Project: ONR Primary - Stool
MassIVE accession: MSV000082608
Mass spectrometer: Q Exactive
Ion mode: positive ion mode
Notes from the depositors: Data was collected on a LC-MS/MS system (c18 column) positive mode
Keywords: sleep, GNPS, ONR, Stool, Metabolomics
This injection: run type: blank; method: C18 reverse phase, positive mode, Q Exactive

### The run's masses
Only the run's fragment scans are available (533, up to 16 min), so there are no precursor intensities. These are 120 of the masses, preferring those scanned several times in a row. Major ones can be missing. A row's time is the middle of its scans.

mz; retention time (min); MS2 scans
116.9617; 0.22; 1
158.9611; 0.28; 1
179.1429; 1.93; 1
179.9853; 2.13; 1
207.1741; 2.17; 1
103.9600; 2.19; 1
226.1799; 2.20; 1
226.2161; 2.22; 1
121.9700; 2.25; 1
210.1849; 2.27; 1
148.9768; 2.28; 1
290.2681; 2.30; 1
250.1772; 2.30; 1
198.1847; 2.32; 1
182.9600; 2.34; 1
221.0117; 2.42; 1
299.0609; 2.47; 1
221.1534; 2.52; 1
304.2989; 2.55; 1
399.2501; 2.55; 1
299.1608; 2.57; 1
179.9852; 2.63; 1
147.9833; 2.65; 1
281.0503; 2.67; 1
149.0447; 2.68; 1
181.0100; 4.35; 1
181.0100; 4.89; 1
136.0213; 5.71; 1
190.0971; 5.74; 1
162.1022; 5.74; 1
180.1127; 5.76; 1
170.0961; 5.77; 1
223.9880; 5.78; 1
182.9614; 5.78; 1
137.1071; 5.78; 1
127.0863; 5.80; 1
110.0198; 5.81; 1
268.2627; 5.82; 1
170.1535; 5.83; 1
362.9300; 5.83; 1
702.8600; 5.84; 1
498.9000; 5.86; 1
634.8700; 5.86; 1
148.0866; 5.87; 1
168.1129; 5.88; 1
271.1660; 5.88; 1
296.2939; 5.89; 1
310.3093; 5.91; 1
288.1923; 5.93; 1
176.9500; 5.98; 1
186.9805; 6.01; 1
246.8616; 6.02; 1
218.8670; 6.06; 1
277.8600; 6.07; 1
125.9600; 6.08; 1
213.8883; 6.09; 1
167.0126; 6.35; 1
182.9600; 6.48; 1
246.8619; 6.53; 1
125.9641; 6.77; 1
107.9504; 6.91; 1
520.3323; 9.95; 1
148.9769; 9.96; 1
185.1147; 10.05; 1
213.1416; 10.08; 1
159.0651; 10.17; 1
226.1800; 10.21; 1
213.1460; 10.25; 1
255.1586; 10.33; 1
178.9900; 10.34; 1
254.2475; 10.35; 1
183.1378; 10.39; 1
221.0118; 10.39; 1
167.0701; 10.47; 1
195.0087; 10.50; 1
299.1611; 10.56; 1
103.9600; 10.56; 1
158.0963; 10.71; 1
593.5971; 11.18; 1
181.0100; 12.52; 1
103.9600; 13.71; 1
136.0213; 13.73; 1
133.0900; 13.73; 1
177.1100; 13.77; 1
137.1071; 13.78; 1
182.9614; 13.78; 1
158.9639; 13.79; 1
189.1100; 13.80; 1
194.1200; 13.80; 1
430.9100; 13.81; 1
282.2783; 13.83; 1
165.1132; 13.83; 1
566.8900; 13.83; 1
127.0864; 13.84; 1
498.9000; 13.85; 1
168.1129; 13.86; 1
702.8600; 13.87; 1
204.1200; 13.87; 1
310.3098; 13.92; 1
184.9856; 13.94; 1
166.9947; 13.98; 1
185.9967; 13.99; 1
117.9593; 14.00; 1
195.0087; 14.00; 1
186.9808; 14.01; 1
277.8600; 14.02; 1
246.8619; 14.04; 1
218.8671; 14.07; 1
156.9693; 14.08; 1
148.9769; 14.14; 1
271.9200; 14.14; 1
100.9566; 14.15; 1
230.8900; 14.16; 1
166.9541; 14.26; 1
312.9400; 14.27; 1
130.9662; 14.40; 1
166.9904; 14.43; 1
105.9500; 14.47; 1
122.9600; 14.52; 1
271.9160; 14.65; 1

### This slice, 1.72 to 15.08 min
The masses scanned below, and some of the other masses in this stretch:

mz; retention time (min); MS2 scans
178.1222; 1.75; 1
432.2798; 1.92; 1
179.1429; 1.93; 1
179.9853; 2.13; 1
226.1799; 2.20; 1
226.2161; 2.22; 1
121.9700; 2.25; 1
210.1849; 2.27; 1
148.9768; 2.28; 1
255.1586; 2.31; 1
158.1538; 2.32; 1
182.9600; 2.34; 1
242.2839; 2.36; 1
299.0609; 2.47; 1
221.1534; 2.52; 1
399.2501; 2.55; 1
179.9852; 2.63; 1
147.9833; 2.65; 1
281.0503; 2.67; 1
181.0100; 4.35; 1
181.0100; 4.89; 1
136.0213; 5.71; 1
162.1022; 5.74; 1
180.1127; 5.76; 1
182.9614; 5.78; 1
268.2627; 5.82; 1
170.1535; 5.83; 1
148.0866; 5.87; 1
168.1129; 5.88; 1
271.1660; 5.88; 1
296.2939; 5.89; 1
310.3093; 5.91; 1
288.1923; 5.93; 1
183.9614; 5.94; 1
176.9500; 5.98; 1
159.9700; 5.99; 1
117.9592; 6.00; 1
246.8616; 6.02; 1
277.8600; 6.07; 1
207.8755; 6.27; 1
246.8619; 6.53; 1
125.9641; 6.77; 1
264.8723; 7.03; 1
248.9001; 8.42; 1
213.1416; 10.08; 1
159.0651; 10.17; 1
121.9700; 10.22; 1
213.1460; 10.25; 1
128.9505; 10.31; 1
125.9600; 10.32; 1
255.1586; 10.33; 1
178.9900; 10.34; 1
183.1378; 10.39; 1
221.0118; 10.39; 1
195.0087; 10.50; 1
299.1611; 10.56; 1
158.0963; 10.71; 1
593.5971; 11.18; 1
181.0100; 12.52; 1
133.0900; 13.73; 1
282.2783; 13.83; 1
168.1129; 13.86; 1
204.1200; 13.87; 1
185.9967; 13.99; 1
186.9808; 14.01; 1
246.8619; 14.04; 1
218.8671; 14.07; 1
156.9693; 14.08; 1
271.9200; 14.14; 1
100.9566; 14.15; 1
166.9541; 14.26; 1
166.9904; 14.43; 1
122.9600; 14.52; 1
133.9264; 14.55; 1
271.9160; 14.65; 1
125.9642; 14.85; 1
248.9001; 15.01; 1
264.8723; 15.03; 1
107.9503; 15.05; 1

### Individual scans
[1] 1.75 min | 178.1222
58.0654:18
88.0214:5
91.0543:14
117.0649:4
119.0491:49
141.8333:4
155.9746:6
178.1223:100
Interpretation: The ion is C11H16NO+. Estimated probability 1.00.
Structure candidates for C11H16NO [M]+, most likely first: (3-formylphenyl)methyl-trimethylazanium, C[N+](C)(C)Cc1cccc(C=O)c1, p=0.18; (2-formylphenyl)methyl-trimethylazanium, C[N+](C)(C)Cc1ccccc1C=O, p=0.18; trimethyl(phenacyl)azanium, C[N+](C)(C)CC(=O)c1ccccc1, p=0.16; (4-formylphenyl)methyl-trimethylazanium, C[N+](C)(C)Cc1ccc(C=O)cc1, p=0.04; other, p=0.44
Fragment ions: 58.0654: C3H8N+; 91.0543: C7H7+ loss of C4H9NO; 119.0491: C8H7O+ loss of C3H9N; 178.1223: C11H16NO+ (precursor)

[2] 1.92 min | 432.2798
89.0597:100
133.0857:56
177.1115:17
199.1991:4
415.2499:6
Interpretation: [M+NH4]+ of C18H38O10: Nonaethylene glycol, OCCOCCOCCOCCOCCOCCOCCOCCOCCO, or an isomer much like it. Estimated probability 0.94. Likely class: Organooxygen compounds.
Structure candidates for C18H38O10 [M+NH4]+, most likely first: Nonaethylene glycol, OCCOCCOCCOCCOCCOCCOCCOCCOCCO, p=0.49; other, p=0.51
Fragment ions: 89.0597: C4H9O2+; 133.0857: C6H13O3+; 177.1115: C8H17O4+

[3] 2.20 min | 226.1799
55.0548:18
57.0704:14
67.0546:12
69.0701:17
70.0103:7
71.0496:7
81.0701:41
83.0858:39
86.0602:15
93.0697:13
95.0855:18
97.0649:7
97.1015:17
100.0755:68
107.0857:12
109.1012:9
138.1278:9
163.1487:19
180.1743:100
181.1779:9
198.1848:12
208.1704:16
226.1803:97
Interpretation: The ion is C13H24NO2+. Estimated probability 1.00.
Fragment ions: 55.0548: C4H7+; 57.0704: C4H9+; 67.0546: C5H7+; 69.0701: C5H9+; 71.0496: C4H7O+; 81.0701: C6H9+; 83.0858: C6H11+; 86.0602: C4H8NO+; 93.0697: C7H9+; 95.0855: C7H11+; 97.0649: C6H9O+; 97.1015: C7H13+; 100.0755: C5H10NO+; 107.0857: C8H11+; 109.1012: C8H13+; 138.1278: C9H16N+ loss of C4H8O2; 163.1487: C12H19+ loss of CH5NO2; 180.1743: C12H22N+ loss of CH2O2; 198.1848: C12H24NO+ loss of CO; 208.1704: C13H22NO+ loss of H2O; 226.1803: C13H24NO2+ (precursor)

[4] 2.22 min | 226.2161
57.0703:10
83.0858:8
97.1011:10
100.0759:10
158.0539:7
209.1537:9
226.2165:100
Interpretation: The ion is C14H28NO+. Estimated probability 0.99.
Structure candidates for C14H27NO [M+H]+, most likely first: Penicimumide, CCCCCCC(C)CC(C)C=CC(N)=O, p=0.08; CC(=CCC(C)(C)C=NO)CCCC(C)C (in silico), p=0.05; other, p=0.87
Fragment ions: 57.0703: C4H9+; 83.0858: C6H11+; 97.1011: C7H13+; 100.0759: C5H10NO+; 226.2165: C14H28NO+ (precursor)

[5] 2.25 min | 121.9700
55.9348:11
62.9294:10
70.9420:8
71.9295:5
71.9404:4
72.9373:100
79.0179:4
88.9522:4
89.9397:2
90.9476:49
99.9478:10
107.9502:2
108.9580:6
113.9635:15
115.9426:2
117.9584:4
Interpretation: Likely inorganic or metal-containing ion. Estimated probability 0.80.

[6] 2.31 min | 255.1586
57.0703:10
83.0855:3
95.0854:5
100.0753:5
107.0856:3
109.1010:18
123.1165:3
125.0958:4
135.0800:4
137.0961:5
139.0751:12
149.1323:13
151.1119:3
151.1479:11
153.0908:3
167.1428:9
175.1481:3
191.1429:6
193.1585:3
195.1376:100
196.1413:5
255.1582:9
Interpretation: The ion is C14H23O4+. Estimated probability 0.99.
Fragment ions: 57.0703: C4H9+; 95.0854: C7H11+; 109.1010: C8H13+; 125.0958: C8H13O+; 137.0961: C9H13O+; 139.0751: C8H11O2+; 149.1323: C11H17+; 151.1479: C11H19+; 167.1428: C11H19O+ loss of C3H4O3; 191.1429: C13H19O+ loss of CH2O2 + H2O; 195.1376: C12H19O2+ loss of C2H4O2; 255.1582: C14H23O4+ (precursor)

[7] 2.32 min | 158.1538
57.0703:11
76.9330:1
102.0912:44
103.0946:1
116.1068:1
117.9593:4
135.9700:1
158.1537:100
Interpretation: Ion C9H20NO+, likely [M+H]+ of C9H19NO; structure open. Estimated probability 0.98.
Fragment ions: 57.0703: C4H9+; 102.0912: C5H12NO+ loss of C4H8; 158.1537: C9H20NO+ (precursor)

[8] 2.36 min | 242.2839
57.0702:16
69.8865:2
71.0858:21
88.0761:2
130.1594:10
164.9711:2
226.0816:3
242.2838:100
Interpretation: The ion is C16H36N+. Estimated probability 1.00. Likely class: Organonitrogen compounds.
Fragment ions: 57.0702: C4H9+; 71.0858: C5H11+; 130.1594: C8H20N+; 242.2838: C16H36N+ (precursor)

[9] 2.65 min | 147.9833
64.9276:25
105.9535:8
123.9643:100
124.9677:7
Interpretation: Likely inorganic or metal-containing ion. Estimated probability 0.80.

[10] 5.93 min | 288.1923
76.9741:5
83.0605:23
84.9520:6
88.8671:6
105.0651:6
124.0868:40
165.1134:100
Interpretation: Formula: undetermined. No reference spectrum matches.

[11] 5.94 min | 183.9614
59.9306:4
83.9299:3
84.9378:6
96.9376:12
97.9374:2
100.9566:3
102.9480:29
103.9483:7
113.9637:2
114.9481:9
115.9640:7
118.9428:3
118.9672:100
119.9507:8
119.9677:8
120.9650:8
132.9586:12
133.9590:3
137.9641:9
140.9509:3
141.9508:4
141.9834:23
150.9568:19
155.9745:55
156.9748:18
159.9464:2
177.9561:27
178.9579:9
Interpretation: Likely inorganic or metal-containing ion. Estimated probability 0.65.

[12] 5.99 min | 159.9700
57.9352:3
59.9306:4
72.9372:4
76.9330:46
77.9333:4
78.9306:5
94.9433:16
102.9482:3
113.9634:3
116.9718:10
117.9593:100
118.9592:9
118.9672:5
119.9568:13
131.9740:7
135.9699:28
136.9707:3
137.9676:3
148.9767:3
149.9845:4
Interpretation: Likely inorganic or metal-containing ion. Estimated probability 0.80.

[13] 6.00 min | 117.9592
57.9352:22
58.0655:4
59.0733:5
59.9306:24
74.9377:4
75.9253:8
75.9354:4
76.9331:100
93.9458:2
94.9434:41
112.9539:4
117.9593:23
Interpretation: Likely inorganic or metal-containing ion. Estimated probability 0.80.

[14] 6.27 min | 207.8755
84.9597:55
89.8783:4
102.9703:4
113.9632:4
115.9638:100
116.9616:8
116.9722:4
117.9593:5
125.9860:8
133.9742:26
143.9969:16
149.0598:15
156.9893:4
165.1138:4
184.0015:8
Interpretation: Likely inorganic or metal-containing ion. Estimated probability 0.80.

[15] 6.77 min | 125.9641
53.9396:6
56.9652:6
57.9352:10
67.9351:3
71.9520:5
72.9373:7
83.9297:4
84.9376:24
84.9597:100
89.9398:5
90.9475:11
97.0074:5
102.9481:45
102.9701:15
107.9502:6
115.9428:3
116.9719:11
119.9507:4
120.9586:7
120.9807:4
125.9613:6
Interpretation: Likely inorganic or metal-containing ion. Estimated probability 0.80.

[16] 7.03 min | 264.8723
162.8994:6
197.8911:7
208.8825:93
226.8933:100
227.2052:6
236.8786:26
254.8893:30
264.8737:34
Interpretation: Likely inorganic or metal-containing ion. Estimated probability 0.80.

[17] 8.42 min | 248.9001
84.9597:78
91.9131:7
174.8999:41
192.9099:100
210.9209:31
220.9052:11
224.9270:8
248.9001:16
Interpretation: Likely inorganic or metal-containing ion. Estimated probability 0.80.

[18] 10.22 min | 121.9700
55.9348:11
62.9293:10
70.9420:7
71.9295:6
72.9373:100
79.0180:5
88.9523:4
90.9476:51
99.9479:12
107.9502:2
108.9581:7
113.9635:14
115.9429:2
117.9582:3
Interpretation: Likely inorganic or metal-containing ion. Estimated probability 0.80.

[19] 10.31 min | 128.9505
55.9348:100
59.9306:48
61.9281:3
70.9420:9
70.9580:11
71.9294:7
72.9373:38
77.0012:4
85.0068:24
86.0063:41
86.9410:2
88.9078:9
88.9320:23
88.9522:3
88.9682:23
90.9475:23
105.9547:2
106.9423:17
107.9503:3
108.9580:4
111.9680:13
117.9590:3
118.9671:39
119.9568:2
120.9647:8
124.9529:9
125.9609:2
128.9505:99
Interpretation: Likely inorganic or metal-containing ion. Estimated probability 0.80.

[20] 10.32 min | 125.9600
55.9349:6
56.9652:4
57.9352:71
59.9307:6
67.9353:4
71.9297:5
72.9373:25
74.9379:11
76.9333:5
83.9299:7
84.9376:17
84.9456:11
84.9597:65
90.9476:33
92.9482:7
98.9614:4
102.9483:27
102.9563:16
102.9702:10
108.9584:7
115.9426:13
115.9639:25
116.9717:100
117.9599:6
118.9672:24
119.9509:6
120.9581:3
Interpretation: Likely inorganic or metal-containing ion. Estimated probability 0.80.

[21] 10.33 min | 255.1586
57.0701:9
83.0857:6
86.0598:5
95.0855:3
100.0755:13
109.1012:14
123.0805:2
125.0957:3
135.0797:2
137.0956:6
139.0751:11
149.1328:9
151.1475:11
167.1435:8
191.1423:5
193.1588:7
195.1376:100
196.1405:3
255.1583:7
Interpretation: Ion C14H23O4+, likely [M+H]+ of C14H22O4; structure open. Estimated probability 0.90.
Fragment ions: 57.0701: C4H9+; 83.0857: C6H11+; 109.1012: C8H13+; 137.0956: C9H13O+; 139.0751: C8H11O2+; 149.1328: C11H17+; 151.1475: C11H19+; 167.1435: C11H19O+ loss of C3H4O3; 191.1423: C13H19O+ loss of CH2O2 + H2O; 193.1588: C13H21O+ loss of CH2O3; 195.1376: C12H19O2+ loss of C2H4O2; 255.1583: C14H23O4+ (precursor)

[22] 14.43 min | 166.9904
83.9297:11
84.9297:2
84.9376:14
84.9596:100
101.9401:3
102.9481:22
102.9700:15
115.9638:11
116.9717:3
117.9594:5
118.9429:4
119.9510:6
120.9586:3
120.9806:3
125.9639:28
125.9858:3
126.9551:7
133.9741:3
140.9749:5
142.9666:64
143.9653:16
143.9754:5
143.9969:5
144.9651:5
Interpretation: Likely inorganic or metal-containing ion. Estimated probability 0.80.

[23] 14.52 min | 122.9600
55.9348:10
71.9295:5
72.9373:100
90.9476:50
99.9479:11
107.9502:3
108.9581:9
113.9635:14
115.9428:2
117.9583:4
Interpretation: Likely inorganic or metal-containing ion. Estimated probability 0.80.

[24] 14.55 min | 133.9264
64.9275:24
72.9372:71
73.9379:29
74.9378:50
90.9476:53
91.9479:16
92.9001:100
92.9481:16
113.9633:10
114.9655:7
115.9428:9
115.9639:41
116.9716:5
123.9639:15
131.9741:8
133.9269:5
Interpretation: Likely inorganic or metal-containing ion. Estimated probability 0.80.

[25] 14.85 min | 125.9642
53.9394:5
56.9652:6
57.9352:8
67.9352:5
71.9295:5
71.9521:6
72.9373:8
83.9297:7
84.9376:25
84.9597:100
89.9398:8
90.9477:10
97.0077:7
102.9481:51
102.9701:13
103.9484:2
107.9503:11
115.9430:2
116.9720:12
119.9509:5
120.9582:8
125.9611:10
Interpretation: Likely inorganic or metal-containing ion. Estimated probability 0.80.

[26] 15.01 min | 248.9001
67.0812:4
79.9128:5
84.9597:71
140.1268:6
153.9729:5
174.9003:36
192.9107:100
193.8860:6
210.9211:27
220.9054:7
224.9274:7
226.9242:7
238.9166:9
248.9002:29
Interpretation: Likely inorganic or metal-containing ion. Estimated probability 0.80.

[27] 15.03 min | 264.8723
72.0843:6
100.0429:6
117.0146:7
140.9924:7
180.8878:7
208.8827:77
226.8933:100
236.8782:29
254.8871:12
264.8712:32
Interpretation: Likely inorganic or metal-containing ion. Estimated probability 0.80.

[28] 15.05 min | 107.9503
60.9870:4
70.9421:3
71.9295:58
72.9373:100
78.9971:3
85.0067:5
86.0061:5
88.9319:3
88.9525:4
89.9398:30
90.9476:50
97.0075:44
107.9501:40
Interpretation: Likely inorganic or metal-containing ion. Estimated probability 0.80.

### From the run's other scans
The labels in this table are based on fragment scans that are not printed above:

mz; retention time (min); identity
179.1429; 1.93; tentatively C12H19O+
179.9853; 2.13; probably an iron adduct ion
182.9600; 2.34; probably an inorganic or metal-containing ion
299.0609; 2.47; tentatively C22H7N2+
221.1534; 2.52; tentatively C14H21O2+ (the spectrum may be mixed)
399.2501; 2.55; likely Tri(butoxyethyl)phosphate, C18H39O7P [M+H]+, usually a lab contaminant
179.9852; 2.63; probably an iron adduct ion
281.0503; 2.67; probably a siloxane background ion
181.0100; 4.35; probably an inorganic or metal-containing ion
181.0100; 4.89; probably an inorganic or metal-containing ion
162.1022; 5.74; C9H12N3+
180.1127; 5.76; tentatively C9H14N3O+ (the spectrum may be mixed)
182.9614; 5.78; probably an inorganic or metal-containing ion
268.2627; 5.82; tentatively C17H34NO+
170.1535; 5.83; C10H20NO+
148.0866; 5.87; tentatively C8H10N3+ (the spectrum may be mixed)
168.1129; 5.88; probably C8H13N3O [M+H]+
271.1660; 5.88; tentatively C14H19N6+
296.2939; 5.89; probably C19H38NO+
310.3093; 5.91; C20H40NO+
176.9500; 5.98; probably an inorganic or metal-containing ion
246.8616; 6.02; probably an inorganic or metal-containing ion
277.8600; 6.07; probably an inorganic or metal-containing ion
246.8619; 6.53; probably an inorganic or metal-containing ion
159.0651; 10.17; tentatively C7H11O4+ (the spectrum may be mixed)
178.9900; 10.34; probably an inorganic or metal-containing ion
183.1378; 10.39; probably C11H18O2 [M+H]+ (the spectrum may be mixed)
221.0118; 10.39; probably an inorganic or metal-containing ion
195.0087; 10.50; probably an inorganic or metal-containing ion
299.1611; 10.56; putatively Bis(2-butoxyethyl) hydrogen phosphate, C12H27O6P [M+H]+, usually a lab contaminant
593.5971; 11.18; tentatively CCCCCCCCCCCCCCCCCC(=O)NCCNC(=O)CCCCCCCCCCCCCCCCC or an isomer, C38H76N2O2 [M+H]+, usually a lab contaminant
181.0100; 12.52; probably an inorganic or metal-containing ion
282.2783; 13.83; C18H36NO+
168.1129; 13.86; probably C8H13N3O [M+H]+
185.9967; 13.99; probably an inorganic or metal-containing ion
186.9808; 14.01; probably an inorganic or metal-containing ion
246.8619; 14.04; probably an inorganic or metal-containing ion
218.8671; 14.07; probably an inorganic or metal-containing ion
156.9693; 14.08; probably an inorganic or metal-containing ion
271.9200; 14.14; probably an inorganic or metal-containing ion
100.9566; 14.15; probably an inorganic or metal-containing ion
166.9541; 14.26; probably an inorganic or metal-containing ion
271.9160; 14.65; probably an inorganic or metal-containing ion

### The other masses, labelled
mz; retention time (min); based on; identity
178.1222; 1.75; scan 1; C11H16NO+
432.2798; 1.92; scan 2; Nonaethylene glycol or an isomer, C18H38O10 [M+NH4]+, usually a lab contaminant
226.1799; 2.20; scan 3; C13H24NO2+
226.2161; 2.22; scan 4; C14H28NO+
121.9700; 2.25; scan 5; probably an inorganic or metal-containing ion
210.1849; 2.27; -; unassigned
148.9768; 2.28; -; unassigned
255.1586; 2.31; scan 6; C14H23O4+
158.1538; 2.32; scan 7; probably C9H19NO [M+H]+
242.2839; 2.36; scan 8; C16H36N+
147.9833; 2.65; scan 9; probably an inorganic or metal-containing ion
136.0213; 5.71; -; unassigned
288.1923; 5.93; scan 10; unassigned
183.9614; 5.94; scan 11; probably an inorganic or metal-containing ion
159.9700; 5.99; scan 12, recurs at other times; probably an inorganic or metal-containing ion (perhaps background, or a peak's tail)
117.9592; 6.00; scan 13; probably an inorganic or metal-containing ion
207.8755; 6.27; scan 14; probably an inorganic or metal-containing ion
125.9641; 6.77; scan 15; probably an inorganic or metal-containing ion
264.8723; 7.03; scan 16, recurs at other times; probably an inorganic or metal-containing ion (perhaps background, or a peak's tail)
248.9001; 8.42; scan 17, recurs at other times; probably an inorganic or metal-containing ion (perhaps background, or a peak's tail)
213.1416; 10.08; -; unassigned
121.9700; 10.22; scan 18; probably an inorganic or metal-containing ion
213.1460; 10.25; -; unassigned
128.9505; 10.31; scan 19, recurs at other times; probably an inorganic or metal-containing ion (perhaps background, or a peak's tail)
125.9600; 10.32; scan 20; probably an inorganic or metal-containing ion
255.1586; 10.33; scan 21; probably C14H22O4 [M+H]+
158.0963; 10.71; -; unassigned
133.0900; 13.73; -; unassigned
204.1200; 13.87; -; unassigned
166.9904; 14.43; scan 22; probably an inorganic or metal-containing ion
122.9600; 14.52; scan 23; probably an inorganic or metal-containing ion
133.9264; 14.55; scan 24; probably an inorganic or metal-containing ion
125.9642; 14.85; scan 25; probably an inorganic or metal-containing ion
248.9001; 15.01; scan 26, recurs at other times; probably an inorganic or metal-containing ion (perhaps background, or a peak's tail)
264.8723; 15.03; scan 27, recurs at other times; probably an inorganic or metal-containing ion (perhaps background, or a peak's tail)
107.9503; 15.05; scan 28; probably an inorganic or metal-containing ion